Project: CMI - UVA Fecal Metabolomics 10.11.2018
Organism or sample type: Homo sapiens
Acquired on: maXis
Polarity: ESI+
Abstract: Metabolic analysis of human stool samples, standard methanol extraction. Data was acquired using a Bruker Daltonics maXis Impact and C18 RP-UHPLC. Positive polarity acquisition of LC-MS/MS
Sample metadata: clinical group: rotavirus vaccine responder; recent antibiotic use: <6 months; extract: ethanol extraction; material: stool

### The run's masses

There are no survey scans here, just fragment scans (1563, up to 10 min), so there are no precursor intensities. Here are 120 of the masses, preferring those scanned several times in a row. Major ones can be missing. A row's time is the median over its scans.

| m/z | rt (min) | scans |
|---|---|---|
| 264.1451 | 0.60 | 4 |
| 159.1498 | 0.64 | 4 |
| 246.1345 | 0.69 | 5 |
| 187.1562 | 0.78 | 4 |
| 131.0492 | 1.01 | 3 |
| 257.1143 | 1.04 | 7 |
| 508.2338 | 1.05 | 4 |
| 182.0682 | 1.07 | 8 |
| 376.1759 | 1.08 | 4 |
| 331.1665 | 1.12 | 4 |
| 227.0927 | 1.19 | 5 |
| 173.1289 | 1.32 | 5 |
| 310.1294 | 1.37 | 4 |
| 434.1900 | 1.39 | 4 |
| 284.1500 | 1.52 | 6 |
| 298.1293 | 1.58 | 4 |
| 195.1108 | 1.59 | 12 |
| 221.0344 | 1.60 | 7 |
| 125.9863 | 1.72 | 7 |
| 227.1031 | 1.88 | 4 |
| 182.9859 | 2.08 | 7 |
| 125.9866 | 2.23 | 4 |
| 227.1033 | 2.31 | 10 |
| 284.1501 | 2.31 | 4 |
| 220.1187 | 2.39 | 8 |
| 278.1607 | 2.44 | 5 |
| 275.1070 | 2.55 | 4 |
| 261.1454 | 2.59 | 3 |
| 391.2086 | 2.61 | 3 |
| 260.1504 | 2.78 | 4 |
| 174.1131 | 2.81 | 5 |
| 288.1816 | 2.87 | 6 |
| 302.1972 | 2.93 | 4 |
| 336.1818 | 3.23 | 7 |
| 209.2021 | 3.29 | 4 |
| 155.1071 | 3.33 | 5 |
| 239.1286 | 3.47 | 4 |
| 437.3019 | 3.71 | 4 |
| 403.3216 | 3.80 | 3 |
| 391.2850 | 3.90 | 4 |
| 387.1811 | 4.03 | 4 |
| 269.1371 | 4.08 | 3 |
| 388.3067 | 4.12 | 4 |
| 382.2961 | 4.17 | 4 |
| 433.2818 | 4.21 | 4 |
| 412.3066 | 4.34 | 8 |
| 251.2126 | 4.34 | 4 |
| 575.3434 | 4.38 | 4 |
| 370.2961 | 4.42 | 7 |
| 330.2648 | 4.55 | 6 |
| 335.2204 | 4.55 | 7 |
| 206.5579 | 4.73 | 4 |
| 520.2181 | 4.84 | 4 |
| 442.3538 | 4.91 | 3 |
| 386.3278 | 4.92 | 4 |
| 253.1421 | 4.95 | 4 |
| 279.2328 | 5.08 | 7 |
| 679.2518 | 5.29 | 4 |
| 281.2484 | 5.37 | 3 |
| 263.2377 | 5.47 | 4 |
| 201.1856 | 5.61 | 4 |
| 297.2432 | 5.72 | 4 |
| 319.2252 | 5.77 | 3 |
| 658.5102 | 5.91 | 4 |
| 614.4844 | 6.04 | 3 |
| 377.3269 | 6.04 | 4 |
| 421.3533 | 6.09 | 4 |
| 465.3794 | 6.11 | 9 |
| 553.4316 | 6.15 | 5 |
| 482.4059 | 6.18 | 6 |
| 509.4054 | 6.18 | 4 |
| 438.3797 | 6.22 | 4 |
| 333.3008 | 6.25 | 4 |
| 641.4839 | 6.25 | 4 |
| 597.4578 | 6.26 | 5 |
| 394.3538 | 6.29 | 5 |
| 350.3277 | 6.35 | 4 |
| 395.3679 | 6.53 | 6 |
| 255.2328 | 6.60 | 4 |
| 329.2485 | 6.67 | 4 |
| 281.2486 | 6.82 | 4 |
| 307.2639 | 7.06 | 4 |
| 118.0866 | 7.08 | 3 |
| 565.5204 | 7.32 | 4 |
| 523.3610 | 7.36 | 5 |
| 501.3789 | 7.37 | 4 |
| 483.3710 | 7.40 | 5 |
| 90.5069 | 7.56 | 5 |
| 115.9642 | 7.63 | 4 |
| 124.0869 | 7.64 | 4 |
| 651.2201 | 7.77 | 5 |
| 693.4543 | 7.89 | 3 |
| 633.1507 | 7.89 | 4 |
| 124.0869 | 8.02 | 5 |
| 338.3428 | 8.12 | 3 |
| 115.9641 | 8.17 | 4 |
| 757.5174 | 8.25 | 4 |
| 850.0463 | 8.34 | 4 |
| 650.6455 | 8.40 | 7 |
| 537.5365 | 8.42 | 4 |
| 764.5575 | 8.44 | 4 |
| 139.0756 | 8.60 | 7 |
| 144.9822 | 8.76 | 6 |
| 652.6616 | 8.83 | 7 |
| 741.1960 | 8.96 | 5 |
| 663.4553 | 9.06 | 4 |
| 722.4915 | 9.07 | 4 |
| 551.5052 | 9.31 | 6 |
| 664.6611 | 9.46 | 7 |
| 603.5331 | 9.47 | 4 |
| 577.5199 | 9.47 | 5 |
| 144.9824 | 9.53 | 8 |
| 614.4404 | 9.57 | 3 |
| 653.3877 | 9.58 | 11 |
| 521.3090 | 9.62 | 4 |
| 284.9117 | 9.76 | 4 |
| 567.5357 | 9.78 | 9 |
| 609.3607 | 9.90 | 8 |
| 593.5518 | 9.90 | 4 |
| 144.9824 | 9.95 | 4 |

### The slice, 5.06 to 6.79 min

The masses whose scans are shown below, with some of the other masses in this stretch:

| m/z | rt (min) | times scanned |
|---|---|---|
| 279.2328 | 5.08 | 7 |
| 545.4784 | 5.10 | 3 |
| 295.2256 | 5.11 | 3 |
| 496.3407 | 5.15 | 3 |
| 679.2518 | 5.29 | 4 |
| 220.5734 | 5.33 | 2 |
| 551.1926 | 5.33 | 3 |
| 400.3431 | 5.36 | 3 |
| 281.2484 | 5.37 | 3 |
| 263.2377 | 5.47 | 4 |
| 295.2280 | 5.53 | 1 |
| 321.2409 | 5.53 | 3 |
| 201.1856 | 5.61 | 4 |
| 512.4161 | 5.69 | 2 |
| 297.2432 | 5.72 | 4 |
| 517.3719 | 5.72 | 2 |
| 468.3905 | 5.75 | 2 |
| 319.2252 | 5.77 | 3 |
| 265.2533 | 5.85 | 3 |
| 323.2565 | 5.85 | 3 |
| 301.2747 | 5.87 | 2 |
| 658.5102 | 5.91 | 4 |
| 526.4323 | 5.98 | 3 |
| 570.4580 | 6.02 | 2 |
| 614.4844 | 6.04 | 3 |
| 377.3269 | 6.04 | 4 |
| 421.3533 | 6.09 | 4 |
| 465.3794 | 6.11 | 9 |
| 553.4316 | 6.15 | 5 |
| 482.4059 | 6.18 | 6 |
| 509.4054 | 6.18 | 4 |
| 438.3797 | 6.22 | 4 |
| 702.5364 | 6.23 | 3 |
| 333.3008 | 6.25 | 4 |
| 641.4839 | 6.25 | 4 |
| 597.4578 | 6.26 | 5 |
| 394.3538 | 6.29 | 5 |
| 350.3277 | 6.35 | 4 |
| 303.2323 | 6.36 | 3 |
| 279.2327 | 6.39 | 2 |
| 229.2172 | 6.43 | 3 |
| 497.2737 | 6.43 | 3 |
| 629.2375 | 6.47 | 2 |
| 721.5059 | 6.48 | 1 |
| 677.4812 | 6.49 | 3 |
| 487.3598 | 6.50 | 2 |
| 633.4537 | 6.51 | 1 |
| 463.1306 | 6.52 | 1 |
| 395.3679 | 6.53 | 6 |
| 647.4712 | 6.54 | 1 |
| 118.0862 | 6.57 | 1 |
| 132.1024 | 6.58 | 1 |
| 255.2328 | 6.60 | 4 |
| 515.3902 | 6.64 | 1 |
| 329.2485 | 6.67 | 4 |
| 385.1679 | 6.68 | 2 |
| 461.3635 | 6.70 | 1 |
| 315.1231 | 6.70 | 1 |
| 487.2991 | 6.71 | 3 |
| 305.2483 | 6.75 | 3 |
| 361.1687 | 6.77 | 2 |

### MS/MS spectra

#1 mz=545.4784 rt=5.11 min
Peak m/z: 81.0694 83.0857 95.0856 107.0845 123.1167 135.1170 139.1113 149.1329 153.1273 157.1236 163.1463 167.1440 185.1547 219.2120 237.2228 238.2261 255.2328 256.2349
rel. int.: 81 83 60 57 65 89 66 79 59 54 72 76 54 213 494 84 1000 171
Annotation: Ion formula C32H65O6+; adduct and structure open. Confidence 0.99. Class: Fatty Acyls.
Fragment ions: 81.0694 C6H9+; 83.0857 C6H11+; 95.0856 C7H11+; 123.1167 C9H15+; 135.1170 C10H15+; 139.1113 C9H15O+; 149.1329 C11H17+; 153.1273 C10H17O+; 167.1440 C11H19O+; 185.1547 C11H21O2+; 219.2120 C16H27+; 255.2328 C16H31O2+

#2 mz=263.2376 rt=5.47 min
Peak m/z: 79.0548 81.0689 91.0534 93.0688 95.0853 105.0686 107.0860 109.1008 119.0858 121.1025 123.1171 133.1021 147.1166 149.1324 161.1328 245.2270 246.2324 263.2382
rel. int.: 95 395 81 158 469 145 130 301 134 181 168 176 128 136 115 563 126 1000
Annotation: Ion formula C18H31O+; adduct and structure open. Confidence 1.00.
Fragment ions: 79.0548 C6H7+; 91.0534 C7H7+; 95.0853 C7H11+; 107.0860 C8H11+; 109.1008 C8H13+; 119.0858 C9H11+; 123.1171 C9H15+; 133.1021 C10H13+; 147.1166 C11H15+; 149.1324 C11H17+; 161.1328 C12H17+; 245.2270 C18H29+ loss of H2O; 263.2382 precursor

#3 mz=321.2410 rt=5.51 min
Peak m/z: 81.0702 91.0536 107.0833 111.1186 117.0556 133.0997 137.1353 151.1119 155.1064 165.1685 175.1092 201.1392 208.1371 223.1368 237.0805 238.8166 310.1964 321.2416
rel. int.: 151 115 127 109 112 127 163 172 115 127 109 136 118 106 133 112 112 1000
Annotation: Best ion formula, uncertain: C18H34NaO3+.

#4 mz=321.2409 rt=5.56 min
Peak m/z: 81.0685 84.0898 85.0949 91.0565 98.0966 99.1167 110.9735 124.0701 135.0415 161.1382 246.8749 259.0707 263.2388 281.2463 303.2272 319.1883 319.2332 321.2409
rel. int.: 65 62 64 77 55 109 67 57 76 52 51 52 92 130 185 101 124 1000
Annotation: Best ion formula, uncertain: C18H34NaO3+. Another ion of the same compound would help confirm this.

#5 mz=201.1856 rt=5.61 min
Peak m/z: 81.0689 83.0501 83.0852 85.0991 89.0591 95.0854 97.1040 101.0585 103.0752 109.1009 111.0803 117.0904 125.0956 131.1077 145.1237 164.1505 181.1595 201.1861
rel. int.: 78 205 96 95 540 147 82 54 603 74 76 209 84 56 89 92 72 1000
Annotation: C12H25O2+; most likely C12H24O2 as [M+H]+. No structure assigned. Confidence 0.95.
Fragment ions: 83.0501 C5H7O+; 83.0852 C6H11+; 95.0854 C7H11+; 103.0752 C5H11O2+ loss of C7H14; 109.1009 C8H13+; 117.0904 C6H13O2+ loss of C6H12; 131.1077 C7H15O2+ loss of C5H10; 201.1861 precursor

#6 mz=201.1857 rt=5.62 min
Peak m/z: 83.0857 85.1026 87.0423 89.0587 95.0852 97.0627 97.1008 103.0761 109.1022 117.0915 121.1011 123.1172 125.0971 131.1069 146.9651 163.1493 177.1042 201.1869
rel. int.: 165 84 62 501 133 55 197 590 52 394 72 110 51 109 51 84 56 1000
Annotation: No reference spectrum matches. No confident formula. Small ions: 131.1069 C7H15O2+, 117.0915 C6H13O2+, 103.0761 C5H11O2+, 97.1008 C7H13+, 83.0857 C6H11+.

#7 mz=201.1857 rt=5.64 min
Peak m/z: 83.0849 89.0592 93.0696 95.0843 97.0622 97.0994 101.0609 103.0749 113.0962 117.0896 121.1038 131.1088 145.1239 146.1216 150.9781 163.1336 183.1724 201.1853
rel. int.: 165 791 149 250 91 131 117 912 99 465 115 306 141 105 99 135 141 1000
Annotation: C12H25O2+; most likely C12H24O2 as [M+H]+. No structure assigned. Confidence 0.78.
Chance of each structure for C12H24O2 [M+H]+: 0.26 Dodecanoic acid, CCCCCCCCCCCC(=O)O; 0.12 Methyl undecanoate, CCCCCCCCCCC(=O)OC; 0.06 Decyl acetate, CCCCCCCCCCOC(C)=O; 0.56 none of these
Fragment ions: 83.0849 C6H11+; 93.0696 C7H9+; 103.0749 C5H11O2+ loss of C7H14; 113.0962 C7H13O+ loss of C5H12O; 201.1853 precursor

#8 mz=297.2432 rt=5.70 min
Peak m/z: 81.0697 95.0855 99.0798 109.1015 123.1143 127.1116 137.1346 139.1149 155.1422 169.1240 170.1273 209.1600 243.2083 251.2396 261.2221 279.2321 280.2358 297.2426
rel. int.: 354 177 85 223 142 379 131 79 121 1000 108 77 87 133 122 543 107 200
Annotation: Ion formula C18H33O3+; adduct and structure open. Confidence 1.00.
Fragment ions: 81.0697 C6H9+; 95.0855 C7H11+; 99.0798 C6H11O+; 109.1015 C8H13+; 127.1116 C8H15O+; 261.2221 C18H29O+ loss of 2 H2O; 279.2321 C18H31O2+ loss of H2O; 297.2426 precursor

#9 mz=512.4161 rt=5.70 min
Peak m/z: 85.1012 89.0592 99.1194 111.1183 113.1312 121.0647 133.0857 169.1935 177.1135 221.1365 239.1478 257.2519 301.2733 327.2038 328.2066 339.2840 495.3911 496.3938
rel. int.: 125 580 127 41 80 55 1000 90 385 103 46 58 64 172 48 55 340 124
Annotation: C26H58NO8+; most likely C26H54O8 as [M+NH4]+. No structure assigned. A better scan would help confirm this. Confidence 0.76.
Chance of each structure for C26H54O8 [M+NH4]+: 0.39 Dodecylheptaglycol, CCCCCCCCCCCCOCCOCCOCCOCCOCCOCCOCCO; 0.61 none of these
Fragment ions: 85.1012 C6H13+; 89.0592 C4H9O2+; 121.0647 C8H9O+; 133.0857 C6H13O3+; 495.3911 C26H55O8+ loss of NH3

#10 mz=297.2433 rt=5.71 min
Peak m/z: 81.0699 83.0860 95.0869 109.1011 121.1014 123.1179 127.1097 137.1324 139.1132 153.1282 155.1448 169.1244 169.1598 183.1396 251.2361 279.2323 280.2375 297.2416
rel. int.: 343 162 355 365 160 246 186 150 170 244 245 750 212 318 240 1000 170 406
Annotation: Ion formula C18H33O3+; adduct and structure open. A better scan would help confirm this. Confidence 0.97.
Fragment ions: 81.0699 C6H9+; 83.0860 C6H11+; 109.1011 C8H13+; 121.1014 C9H13+; 123.1179 C9H15+; 137.1324 C10H17+; 153.1282 C10H17O+; 169.1598 C11H21O+; 279.2323 C18H31O2+ loss of H2O; 297.2416 precursor

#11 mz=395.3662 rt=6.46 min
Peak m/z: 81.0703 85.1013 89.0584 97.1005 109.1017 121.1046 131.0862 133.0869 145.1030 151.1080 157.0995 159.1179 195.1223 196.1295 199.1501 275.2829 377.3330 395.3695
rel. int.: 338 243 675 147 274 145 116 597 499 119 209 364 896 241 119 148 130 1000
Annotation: Ion formula C29H47+; adduct and structure open. A better scan would help confirm this. Some main peaks are unassigned, so the spectrum may be mixed.

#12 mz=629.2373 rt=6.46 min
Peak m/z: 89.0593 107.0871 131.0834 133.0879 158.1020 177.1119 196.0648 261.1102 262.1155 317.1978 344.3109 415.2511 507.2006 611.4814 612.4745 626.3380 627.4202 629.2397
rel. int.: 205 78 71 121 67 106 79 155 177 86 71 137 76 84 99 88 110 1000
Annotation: Best ion formula, uncertain: C36H37O10+. Another ion of the same compound would help confirm this.

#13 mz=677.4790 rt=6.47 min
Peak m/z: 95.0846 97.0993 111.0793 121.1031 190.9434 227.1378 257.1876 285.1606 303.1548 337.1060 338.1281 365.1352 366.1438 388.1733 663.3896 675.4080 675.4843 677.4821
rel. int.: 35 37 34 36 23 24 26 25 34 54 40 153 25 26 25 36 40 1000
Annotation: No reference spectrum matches. No confident formula.

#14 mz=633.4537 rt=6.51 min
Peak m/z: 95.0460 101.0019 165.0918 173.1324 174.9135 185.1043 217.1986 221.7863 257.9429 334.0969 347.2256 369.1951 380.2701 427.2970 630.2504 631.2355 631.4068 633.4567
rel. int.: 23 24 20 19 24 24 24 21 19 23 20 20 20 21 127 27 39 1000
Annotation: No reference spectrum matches. No confident formula. Small ions: 173.1324 C13H17+, 165.0918 C10H13O2+.

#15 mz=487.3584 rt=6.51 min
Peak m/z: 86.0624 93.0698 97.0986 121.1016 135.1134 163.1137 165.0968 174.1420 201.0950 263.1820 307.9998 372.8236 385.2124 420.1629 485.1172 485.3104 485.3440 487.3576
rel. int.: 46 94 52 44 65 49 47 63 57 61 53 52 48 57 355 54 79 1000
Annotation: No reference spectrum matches. No confident formula. Small ions: 135.1134 C5H15N2O2+, 121.1016 C9H13+, 93.0698 C7H9+.

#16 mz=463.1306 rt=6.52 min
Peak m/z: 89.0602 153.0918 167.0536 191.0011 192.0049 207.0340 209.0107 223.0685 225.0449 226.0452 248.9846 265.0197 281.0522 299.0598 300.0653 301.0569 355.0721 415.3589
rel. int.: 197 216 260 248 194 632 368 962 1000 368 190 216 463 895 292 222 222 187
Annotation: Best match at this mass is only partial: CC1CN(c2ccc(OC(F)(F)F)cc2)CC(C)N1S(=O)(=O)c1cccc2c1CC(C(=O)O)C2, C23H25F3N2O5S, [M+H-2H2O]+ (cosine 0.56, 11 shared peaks). No confident formula. Small ions: 153.0918 C9H13O2+, 89.0602 C4H9O2+. Possible markers: 89.0602 (polyethylene glycol unit).

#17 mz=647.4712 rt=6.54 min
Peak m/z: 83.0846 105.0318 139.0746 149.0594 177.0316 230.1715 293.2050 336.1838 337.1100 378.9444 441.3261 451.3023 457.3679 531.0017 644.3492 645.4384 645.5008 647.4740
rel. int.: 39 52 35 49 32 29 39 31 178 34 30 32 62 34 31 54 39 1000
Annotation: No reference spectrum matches. No confident formula.

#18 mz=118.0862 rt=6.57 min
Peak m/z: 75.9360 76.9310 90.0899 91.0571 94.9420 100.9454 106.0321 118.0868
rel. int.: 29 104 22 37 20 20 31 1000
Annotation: Ion formula C5H12NO2+; adduct and structure open. A better scan would help confirm this.

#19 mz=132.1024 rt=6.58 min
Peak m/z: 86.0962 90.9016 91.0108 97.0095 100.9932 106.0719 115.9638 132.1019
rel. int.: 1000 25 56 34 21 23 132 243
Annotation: C6H14NO2+; most likely C6H13NO2 as [M+H]+. No structure assigned. A better scan would help confirm this. Confidence 0.93.
Chance of each structure for C6H13NO2 [M+H]+: 0.47 Leucine, CC(C)CC(N)C(=O)O; 0.06 Isoleucine, CCC(C)C(N)C(=O)O; 0.47 none of these
Fragment ions: 86.0962 C5H12N+ loss of CH2O2; 132.1019 precursor

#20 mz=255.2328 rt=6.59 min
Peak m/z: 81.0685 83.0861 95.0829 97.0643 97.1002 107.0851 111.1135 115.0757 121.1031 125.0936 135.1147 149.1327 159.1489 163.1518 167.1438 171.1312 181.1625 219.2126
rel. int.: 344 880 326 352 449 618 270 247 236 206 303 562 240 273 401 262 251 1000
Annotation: Ion formula C16H31O2+; adduct and structure open. Some main peaks are unassigned, so the spectrum may be mixed.

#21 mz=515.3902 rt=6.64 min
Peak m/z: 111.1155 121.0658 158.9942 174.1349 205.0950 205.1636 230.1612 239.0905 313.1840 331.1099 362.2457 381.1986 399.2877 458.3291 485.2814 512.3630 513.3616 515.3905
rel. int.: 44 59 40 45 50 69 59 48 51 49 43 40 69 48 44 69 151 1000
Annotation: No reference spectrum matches. No confident formula. Small ions: 174.1349 C6H16N5O+.

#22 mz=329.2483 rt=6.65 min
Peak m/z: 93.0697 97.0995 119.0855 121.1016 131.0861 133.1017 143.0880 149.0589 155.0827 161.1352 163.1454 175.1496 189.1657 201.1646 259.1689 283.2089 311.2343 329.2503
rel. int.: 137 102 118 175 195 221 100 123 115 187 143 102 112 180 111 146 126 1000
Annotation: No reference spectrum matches. No confident formula. Small ions: 133.1017 C10H13+, 131.0861 C10H11+, 121.1016 C9H13+, 119.0855 C9H11+, 93.0697 C7H9+.

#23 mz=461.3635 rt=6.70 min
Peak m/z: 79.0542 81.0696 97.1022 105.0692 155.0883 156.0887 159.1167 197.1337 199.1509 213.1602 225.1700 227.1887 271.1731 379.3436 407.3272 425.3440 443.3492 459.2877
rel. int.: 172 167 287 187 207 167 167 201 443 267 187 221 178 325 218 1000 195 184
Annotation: Ion formula C29H49O4+; adduct and structure open. Some main peaks are unassigned, so the spectrum may be mixed.

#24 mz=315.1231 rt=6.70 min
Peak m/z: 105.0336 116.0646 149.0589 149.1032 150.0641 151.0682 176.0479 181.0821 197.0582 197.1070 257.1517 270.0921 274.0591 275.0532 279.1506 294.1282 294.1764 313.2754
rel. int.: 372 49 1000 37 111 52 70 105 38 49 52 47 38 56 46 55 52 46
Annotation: [M+H]+ of C18H18O5, probably Diethylene glycol dibenzoate, O=C(OCCOCCOC(=O)c1ccccc1)c1ccccc1. A better scan would help confirm this. Confidence 0.77.
Chance of each structure for C18H18O5 [M+H]+: 0.77 Diethylene glycol dibenzoate, O=C(OCCOCCOC(=O)c1ccccc1)c1ccccc1; 0.23 none of these
Fragment ions: 105.0336 C7H5O+ benzoyl; 149.0589 C9H9O2+ (piece *CCOC(=O)c1ccccc1)

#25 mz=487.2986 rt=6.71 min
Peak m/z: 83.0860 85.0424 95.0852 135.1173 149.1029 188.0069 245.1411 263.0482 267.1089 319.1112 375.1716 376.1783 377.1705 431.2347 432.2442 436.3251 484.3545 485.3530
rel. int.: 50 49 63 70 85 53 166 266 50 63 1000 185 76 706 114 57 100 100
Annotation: C29H44O4P+; most likely C29H43O4P as [M+H]+. No structure assigned. Confidence 0.82.
Chance of each structure for C29H43O4P [M+H]+: 0.39 CC(C)(C)c1cc2c(c(C(C)(C)C)c1)OP(=O)(O)Oc1c(cc(C(C)(C)C)cc1C(C)(C)C)C2; 0.61 none of these
Fragment ions: 83.0860 C6H11+; 95.0852 C7H11+; 135.1173 C10H15+; 263.0482 C13H12O4P+; 375.1716 C21H28O4P+; 431.2347 C25H36O4P+ loss of C4H8; 432.2442 C25H37O4P+•

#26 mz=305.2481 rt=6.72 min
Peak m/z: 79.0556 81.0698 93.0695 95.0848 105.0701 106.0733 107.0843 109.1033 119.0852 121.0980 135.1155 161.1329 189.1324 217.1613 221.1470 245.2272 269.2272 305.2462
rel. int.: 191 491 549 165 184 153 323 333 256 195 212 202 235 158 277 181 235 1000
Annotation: Ion formula C20H33O2+; adduct and structure open.

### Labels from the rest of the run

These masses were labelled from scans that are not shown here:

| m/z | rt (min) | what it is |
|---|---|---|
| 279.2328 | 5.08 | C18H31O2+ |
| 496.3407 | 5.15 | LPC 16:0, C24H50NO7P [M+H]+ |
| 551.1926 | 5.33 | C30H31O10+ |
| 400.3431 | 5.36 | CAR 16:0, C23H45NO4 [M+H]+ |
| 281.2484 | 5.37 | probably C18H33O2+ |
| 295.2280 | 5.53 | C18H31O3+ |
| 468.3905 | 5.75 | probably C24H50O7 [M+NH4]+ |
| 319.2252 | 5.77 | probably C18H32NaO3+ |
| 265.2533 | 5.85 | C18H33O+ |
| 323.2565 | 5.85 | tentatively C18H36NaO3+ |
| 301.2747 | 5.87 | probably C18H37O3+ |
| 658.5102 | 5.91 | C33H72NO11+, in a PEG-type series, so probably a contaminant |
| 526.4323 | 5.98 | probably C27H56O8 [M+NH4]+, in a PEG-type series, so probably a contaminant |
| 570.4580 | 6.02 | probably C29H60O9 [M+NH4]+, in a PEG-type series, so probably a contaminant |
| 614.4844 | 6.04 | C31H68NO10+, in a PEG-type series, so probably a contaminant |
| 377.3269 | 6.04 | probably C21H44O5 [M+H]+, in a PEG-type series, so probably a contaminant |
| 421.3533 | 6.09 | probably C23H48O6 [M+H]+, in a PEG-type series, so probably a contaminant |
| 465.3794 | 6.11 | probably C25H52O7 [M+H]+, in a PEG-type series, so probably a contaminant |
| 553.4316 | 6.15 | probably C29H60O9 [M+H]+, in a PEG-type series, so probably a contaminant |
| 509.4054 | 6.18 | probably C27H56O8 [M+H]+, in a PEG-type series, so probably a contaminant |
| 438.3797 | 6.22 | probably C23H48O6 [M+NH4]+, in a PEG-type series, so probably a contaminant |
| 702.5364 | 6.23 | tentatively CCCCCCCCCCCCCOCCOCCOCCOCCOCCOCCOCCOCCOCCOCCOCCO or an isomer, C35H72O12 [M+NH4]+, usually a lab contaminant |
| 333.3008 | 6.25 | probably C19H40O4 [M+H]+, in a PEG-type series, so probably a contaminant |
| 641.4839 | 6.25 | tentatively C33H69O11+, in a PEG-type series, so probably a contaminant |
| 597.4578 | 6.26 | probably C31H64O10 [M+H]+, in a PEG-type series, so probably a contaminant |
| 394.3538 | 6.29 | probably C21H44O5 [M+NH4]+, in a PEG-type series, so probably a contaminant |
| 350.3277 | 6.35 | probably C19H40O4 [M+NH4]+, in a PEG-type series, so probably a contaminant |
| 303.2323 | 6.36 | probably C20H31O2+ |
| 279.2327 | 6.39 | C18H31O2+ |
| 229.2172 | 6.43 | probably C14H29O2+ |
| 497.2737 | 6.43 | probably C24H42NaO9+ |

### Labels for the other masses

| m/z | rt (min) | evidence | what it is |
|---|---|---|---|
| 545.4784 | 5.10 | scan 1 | C32H65O6+ |
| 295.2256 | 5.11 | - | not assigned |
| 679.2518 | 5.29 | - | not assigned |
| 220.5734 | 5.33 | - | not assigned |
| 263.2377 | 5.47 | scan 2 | C18H31O+ |
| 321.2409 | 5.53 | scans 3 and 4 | tentatively C18H34NaO3+ |
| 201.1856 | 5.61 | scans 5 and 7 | probably C12H24O2 [M+H]+ |
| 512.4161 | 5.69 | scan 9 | probably C26H54O8 [M+NH4]+ |
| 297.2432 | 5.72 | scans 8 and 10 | C18H33O3+ |
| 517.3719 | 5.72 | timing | probably [M+Na]+ of the molecule that gives 512.4161 (C26H54O8) |
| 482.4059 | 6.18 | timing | probably [M+NH4]+ of the molecule that gives 465.3794 (C25H52O7), in a PEG-type series, so probably a contaminant |
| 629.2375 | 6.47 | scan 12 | tentatively C36H37O10+ |
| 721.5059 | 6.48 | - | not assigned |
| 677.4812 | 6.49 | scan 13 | not assigned |
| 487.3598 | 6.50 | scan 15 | not assigned |
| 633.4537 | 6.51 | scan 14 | not assigned |
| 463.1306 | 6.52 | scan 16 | not assigned |
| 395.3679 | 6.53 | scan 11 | probably C29H47+ (the spectrum may be mixed) |
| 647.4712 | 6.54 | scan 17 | not assigned |
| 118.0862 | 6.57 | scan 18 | probably C5H12NO2+ |
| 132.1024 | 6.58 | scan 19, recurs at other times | probably C6H13NO2 [M+H]+ (perhaps background, or a peak's tail) |
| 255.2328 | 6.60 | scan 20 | probably C16H31O2+ (the spectrum may be mixed) |
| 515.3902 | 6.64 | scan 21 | not assigned |
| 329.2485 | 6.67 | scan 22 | not assigned |
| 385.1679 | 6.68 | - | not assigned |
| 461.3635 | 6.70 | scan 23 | probably C29H49O4+ (the spectrum may be mixed) |
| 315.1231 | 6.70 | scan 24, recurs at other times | likely Diethylene glycol dibenzoate, C18H18O5 [M+H]+, usually a lab contaminant (perhaps background, or a peak's tail) |
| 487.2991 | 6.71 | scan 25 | probably C29H43O4P [M+H]+ |
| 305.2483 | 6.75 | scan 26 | probably C20H33O2+ |
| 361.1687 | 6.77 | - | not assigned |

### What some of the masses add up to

- At 5.69 min, 2 masses probably come from one molecule, C26H54O8: 512.4161 [M+NH4]+ and 517.3719 [M+Na]+.
- At 6.11 min, 2 masses probably come from one molecule, C25H52O7, in a PEG-type series, so probably a contaminant: 465.3794 [M+H]+ and 482.4059 [M+NH4]+.